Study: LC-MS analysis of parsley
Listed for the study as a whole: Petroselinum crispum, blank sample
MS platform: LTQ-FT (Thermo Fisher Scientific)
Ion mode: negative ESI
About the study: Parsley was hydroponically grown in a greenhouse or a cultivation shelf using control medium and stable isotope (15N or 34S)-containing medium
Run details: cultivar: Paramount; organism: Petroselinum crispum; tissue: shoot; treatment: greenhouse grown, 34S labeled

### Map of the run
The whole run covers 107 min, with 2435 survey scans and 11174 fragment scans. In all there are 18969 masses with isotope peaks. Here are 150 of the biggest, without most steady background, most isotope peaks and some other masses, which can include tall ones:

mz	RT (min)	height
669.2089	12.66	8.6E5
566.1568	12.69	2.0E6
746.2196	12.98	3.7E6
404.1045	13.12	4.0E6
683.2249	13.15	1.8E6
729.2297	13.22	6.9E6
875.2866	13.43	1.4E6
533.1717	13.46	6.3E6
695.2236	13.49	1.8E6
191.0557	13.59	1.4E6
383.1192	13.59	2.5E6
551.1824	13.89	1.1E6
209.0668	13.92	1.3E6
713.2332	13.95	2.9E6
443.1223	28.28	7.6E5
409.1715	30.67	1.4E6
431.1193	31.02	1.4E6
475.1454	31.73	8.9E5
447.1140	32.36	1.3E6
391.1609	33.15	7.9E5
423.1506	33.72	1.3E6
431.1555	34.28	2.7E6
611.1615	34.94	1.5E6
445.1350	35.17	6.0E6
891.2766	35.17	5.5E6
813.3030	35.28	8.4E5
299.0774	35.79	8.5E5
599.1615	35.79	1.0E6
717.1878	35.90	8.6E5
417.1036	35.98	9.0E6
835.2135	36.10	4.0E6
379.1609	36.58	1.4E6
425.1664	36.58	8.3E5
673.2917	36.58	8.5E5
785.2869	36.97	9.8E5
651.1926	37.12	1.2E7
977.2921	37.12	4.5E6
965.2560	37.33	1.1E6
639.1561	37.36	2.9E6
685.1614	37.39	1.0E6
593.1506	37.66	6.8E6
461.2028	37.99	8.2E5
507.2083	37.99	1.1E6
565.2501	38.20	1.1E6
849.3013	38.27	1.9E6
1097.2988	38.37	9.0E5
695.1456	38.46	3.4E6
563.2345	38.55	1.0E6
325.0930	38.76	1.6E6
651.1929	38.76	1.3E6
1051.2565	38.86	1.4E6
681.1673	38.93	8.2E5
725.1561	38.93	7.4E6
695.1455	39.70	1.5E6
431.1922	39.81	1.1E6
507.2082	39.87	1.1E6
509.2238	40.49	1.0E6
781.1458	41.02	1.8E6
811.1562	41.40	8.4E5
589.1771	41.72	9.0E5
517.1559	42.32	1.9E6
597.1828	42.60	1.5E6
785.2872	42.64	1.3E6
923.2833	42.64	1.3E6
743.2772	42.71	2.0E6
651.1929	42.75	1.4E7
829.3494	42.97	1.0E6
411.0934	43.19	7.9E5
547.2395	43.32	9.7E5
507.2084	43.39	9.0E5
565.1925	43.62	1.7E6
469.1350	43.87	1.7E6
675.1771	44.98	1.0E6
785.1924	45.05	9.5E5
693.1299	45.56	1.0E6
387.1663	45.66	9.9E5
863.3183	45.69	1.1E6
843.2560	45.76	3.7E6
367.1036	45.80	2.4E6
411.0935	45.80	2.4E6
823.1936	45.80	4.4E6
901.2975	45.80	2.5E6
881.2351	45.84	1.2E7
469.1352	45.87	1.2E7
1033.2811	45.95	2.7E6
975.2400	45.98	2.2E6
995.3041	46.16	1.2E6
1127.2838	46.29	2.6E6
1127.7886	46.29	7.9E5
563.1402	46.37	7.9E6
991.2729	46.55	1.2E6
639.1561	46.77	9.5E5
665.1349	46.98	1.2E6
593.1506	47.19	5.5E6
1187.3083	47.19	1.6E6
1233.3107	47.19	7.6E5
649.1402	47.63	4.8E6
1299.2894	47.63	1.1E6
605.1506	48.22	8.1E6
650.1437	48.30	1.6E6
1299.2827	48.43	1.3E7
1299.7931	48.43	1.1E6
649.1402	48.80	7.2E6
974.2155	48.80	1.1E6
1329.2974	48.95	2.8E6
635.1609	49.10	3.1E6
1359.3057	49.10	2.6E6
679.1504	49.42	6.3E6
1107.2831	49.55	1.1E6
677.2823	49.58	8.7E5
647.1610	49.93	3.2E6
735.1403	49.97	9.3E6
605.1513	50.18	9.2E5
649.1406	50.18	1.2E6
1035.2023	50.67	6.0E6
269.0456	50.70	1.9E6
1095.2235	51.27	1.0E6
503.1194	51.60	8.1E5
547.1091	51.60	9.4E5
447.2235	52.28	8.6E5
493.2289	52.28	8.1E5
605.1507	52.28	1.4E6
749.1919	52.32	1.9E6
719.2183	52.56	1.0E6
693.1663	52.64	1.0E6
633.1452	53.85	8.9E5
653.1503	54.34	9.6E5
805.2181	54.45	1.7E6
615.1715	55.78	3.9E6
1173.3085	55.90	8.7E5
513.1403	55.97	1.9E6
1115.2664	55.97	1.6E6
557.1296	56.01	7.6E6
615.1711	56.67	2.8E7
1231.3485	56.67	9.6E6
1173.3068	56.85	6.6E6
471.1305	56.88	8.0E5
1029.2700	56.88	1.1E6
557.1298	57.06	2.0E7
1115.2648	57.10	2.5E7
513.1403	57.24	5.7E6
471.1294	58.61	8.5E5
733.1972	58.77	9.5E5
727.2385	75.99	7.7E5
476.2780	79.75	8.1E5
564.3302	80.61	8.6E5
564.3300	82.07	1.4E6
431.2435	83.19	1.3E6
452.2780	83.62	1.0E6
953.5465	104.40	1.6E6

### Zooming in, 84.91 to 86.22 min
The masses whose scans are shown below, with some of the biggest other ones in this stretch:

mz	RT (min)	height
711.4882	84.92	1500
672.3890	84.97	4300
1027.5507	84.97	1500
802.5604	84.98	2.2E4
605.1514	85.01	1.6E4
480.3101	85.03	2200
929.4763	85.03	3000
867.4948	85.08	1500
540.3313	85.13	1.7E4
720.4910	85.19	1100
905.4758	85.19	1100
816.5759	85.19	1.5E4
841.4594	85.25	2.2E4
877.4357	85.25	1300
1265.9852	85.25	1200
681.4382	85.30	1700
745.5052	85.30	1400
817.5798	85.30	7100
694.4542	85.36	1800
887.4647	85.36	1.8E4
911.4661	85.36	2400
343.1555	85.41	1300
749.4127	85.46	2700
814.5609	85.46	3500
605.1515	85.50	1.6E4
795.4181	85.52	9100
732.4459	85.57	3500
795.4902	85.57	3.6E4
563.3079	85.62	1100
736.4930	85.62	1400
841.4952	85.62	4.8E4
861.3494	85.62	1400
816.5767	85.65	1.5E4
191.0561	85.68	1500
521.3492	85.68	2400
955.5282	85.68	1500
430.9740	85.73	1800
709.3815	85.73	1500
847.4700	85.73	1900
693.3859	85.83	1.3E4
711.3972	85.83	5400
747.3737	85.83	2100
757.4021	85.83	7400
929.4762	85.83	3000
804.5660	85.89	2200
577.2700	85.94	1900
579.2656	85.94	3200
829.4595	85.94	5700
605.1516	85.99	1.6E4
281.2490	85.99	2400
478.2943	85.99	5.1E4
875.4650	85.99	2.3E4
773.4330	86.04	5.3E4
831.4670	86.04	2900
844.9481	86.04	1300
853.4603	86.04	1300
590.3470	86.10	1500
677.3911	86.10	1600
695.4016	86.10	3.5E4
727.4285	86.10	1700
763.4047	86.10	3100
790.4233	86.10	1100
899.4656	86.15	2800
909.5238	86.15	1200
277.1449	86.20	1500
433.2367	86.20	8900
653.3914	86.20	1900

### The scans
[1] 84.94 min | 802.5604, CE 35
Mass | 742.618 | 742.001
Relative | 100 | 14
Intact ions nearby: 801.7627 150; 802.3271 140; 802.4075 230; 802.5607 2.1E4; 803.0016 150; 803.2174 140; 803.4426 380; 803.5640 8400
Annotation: Ion formula probably C43H81NO10P-. Some main peaks are unassigned, so the spectrum may be mixed.

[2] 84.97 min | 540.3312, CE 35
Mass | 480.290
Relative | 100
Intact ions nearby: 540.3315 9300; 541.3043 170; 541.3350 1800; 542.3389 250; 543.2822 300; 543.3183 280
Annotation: Ion formula probably C25H51NO9P-. A better scan would help confirm this.

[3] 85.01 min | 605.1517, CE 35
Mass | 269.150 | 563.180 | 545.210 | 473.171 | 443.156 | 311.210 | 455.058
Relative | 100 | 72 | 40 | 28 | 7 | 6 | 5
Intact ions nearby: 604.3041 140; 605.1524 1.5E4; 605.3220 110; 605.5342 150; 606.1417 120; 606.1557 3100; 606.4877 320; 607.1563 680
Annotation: Ion formula probably C28H29O15-. A better scan would help confirm this. Some main peaks are unassigned, so the spectrum may be mixed.

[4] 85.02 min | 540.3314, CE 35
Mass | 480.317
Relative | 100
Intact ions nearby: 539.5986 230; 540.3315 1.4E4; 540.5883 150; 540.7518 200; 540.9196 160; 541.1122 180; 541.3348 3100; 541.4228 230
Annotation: Ion formula probably C25H51NO9P-.

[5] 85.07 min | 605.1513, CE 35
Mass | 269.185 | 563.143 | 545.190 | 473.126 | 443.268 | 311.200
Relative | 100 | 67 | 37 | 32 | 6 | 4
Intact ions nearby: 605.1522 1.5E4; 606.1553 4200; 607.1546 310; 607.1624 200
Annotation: Ion formula C28H29O15-; adduct and structure open. A better scan would help confirm this. Some main peaks are unassigned, so the spectrum may be mixed.

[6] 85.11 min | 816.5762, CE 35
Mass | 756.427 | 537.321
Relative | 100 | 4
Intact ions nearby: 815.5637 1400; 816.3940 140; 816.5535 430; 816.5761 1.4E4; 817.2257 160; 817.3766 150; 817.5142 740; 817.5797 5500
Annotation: Ion formula probably C44H83NO10P-. Some main peaks are unassigned, so the spectrum may be mixed.

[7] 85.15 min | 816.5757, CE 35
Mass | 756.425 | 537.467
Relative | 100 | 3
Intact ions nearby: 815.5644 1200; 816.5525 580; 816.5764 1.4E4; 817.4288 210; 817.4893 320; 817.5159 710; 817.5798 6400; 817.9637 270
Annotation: Ion formula C44H83NO10P-; adduct and structure open. Some main peaks are unassigned, so the spectrum may be mixed.

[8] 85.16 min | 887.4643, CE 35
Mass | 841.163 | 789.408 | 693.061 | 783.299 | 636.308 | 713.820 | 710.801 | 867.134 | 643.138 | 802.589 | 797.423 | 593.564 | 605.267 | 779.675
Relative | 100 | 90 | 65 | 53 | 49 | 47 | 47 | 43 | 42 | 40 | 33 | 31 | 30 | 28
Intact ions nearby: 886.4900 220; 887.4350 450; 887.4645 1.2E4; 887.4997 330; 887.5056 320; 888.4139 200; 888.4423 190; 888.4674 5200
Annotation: Ion formula probably C44H71O18-. A better scan would help confirm this. Some main peaks are unassigned, so the spectrum may be mixed.

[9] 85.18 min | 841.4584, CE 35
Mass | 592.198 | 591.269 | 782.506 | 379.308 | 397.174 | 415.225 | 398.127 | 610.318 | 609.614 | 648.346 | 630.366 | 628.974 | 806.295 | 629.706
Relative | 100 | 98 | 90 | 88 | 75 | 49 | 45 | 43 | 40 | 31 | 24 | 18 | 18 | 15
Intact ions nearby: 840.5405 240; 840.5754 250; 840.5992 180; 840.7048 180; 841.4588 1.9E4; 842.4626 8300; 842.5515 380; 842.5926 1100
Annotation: Ion formula probably C43H69O16-. Another ion of the same compound would help confirm this.

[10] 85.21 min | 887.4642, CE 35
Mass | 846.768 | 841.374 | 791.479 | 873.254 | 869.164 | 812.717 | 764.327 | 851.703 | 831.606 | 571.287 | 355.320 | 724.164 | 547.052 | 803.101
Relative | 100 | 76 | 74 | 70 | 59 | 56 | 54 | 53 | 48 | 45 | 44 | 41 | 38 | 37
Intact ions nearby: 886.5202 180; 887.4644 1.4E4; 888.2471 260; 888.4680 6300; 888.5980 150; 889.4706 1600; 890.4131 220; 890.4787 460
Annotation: Ion formula probably C44H71O18-. A better scan would help confirm this. Some main peaks are unassigned, so the spectrum may be mixed.

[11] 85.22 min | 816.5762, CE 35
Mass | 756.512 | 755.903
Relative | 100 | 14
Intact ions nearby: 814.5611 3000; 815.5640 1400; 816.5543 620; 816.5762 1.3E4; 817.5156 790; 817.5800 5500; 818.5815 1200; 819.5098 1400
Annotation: Ion formula probably C44H83NO10P-.

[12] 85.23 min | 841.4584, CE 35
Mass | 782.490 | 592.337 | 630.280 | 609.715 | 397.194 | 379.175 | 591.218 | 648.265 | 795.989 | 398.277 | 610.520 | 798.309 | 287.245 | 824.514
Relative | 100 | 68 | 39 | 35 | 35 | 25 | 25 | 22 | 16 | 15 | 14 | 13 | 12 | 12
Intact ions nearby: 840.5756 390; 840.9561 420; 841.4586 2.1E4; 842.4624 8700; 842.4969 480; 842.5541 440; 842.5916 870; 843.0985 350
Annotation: Ion formula probably C43H69O16-. Another ion of the same compound would help confirm this. Some main peaks are unassigned, so the spectrum may be mixed.

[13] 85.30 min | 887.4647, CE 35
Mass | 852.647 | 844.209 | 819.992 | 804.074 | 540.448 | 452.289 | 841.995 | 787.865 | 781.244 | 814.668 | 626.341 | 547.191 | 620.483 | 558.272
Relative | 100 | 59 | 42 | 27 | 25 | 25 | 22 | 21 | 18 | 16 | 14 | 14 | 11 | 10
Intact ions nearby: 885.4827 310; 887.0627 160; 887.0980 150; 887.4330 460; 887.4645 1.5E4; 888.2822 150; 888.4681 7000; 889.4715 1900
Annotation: Ion formula probably C44H71O18-. A better scan would help confirm this. Some main peaks are unassigned, so the spectrum may be mixed.

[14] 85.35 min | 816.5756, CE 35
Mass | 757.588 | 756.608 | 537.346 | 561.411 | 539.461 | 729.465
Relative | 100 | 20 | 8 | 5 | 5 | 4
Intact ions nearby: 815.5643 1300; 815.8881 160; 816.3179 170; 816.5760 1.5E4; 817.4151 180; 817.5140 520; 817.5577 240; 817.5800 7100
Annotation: Ion formula C44H83NO10P-; adduct and structure open.

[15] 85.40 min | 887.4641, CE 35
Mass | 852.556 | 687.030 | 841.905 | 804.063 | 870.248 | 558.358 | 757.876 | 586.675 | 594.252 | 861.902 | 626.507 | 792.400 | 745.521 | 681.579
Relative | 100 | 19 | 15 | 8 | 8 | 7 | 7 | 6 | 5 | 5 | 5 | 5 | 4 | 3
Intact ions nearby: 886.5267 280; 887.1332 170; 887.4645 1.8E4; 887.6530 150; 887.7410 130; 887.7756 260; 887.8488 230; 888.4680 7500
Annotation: Ion formula probably C44H71O18-. A better scan would help confirm this. Some main peaks are unassigned, so the spectrum may be mixed.

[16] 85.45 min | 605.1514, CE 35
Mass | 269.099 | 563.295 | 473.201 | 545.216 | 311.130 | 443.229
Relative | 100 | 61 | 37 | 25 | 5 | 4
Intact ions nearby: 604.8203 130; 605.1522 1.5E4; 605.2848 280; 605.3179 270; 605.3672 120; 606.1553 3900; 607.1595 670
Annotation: Ion formula C28H29O15-; adduct and structure open. A better scan would help confirm this. Some main peaks are unassigned, so the spectrum may be mixed.

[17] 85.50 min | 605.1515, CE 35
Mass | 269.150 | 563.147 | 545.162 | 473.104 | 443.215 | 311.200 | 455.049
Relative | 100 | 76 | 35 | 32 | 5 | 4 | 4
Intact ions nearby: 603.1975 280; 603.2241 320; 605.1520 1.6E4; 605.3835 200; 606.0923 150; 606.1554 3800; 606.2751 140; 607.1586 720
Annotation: Ion formula C28H29O15-; adduct and structure open. A better scan would help confirm this. Some main peaks are unassigned, so the spectrum may be mixed.

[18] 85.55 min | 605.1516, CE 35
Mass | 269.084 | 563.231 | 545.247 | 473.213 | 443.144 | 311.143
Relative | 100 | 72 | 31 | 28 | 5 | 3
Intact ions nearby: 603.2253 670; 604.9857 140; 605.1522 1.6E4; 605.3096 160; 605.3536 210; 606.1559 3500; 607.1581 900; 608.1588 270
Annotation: Ion formula C28H29O15-; adduct and structure open. A better scan would help confirm this. Some main peaks are unassigned, so the spectrum may be mixed.

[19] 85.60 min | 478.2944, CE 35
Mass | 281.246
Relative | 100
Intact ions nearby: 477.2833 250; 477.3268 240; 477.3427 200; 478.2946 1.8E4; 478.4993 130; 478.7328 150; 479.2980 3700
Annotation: Ion formula C23H45NO7P-; adduct and structure open. A better scan would help confirm this.

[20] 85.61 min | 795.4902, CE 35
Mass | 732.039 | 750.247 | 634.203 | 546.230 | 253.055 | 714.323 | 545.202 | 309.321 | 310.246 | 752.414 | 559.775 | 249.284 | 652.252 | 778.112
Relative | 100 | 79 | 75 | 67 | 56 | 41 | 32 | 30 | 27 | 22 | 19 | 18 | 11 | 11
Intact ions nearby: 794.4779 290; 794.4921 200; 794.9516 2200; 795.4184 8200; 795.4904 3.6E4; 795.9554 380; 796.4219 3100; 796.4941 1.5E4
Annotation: Ion formula probably C43H71O13-. A better scan would help confirm this. Some main peaks are unassigned, so the spectrum may be mixed.

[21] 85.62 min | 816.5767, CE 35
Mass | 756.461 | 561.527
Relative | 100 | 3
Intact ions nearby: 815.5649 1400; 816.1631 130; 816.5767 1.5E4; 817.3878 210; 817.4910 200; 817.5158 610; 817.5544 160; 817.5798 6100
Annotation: Ion formula probably C44H83NO10P-. Some main peaks are unassigned, so the spectrum may be mixed.

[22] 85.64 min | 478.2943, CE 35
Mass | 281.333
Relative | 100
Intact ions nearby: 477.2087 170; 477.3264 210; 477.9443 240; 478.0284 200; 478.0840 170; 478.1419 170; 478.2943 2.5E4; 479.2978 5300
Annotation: Ion formula C23H45NO7P-; adduct and structure open. A better scan would help confirm this. Some main peaks are unassigned, so the spectrum may be mixed.

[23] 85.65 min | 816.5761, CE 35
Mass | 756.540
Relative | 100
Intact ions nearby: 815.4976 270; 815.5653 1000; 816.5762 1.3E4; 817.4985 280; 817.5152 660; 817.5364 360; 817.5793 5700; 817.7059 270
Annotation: Ion formula probably C44H83NO10P-. A better scan would help confirm this. Some main peaks are unassigned, so the spectrum may be mixed.

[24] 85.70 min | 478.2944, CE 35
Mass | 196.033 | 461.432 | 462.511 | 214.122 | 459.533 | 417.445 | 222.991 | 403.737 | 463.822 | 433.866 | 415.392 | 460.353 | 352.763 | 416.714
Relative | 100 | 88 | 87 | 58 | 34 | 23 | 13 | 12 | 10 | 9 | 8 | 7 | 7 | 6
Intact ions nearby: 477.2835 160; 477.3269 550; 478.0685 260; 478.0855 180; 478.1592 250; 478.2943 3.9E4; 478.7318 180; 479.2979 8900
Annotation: Tentatively the lipid LPE 18:1 (C23H46NO7P, [M-H]-). Some main peaks are unassigned, so the spectrum may be mixed.

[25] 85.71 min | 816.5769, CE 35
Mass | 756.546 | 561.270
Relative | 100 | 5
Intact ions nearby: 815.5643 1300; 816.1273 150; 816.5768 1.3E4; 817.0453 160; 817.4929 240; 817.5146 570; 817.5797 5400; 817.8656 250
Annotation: Ion formula probably C44H83NO10P-. Some main peaks are unassigned, so the spectrum may be mixed.

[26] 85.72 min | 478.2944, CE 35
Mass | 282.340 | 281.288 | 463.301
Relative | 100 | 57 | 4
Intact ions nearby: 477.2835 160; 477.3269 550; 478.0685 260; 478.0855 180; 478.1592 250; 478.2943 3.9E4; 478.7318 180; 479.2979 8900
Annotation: Ion formula probably C23H45NO7P-. A better scan would help confirm this. Some main peaks are unassigned, so the spectrum may be mixed.

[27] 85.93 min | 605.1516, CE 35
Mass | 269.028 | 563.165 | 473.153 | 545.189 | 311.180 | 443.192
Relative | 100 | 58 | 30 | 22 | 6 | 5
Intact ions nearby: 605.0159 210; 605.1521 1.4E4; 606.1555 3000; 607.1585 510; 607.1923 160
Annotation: Ion formula C28H29O15-; adduct and structure open. A better scan would help confirm this. Some main peaks are unassigned, so the spectrum may be mixed.

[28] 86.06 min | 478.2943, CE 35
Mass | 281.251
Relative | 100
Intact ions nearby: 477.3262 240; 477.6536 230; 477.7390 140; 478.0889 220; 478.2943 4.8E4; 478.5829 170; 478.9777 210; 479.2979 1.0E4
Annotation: Ion formula probably C23H45NO7P-. A better scan would help confirm this.

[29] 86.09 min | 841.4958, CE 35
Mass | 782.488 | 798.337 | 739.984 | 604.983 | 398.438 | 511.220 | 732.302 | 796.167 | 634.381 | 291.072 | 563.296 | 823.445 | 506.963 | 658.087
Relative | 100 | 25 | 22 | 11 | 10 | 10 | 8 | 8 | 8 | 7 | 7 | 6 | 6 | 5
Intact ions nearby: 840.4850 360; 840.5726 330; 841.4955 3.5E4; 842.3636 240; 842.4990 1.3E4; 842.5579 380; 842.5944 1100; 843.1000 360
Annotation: Ion formula probably C44H73O15-.

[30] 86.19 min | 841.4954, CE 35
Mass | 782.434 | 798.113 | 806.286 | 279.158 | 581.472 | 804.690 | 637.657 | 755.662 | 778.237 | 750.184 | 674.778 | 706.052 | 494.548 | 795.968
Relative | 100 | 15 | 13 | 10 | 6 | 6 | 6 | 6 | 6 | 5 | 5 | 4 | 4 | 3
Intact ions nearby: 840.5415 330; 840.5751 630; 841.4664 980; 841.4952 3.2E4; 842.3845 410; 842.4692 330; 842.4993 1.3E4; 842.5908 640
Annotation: Ion formula probably C44H73O15-. A better scan would help confirm this. Some main peaks are unassigned, so the spectrum may be mixed.

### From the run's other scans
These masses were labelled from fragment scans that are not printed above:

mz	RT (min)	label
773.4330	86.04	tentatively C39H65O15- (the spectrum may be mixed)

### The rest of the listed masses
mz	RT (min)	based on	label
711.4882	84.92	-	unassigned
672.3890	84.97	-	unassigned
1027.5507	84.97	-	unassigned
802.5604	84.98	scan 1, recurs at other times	tentatively C43H81NO10P- (the spectrum may be mixed) (perhaps background, or a peak's tail)
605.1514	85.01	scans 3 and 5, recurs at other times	tentatively C28H29O15- (the spectrum may be mixed) (perhaps background, or a peak's tail)
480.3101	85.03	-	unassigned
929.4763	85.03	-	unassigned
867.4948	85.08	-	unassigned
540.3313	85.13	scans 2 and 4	tentatively C25H51NO9P-
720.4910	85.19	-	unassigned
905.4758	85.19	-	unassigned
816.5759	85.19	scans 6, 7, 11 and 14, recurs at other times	tentatively C44H83NO10P- (the spectrum may be mixed) (perhaps background, or a peak's tail)
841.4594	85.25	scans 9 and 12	tentatively C43H69O16-
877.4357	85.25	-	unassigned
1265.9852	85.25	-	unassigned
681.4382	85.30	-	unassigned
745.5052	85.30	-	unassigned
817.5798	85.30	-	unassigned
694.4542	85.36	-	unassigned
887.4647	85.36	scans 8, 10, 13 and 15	tentatively C44H71O18- (the spectrum may be mixed)
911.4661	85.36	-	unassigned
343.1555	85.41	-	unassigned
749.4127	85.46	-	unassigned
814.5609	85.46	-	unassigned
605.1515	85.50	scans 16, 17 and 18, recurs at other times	probably C28H29O15- (the spectrum may be mixed) (perhaps background, or a peak's tail)
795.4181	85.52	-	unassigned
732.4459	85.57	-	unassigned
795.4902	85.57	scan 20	tentatively C43H71O13- (the spectrum may be mixed)
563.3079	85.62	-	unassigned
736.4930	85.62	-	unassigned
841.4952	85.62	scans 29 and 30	tentatively C44H73O15-
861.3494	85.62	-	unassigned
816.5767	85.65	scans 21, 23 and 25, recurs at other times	tentatively C44H83NO10P- (the spectrum may be mixed) (perhaps background, or a peak's tail)
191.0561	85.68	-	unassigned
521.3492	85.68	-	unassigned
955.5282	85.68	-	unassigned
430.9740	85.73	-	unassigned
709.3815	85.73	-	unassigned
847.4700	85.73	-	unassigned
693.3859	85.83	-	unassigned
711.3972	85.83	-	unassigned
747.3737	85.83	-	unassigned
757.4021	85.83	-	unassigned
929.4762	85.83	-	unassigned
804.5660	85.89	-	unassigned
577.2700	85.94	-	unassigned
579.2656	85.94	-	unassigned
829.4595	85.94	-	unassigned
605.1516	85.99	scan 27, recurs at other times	probably C28H29O15- (the spectrum may be mixed) (perhaps background, or a peak's tail)
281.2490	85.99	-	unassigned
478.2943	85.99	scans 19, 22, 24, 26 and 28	tentatively LPE 18:1, C23H46NO7P [M-H]- (the spectrum may be mixed)
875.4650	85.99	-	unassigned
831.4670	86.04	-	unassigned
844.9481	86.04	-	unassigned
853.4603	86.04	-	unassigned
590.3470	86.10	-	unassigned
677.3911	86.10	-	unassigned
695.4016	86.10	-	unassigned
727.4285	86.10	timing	probably [M-H]- of the molecule that gives 773.4330 (tentatively C38H64O13)
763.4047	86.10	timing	probably [M+Cl]- of the molecule that gives 773.4330 (tentatively C38H64O13)
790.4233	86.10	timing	probably [M+NO3]- of the molecule that gives 773.4330 (tentatively C38H64O13)
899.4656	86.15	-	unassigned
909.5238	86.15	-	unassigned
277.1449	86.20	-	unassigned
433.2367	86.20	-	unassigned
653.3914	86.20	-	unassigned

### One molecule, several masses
- At 86.04 min, 4 masses probably come from one molecule, C38H64O13: 773.4330 [M+HCOO]-, 727.4285 [M-H]-, 763.4047 [M+Cl]- and 790.4233 [M+NO3]-.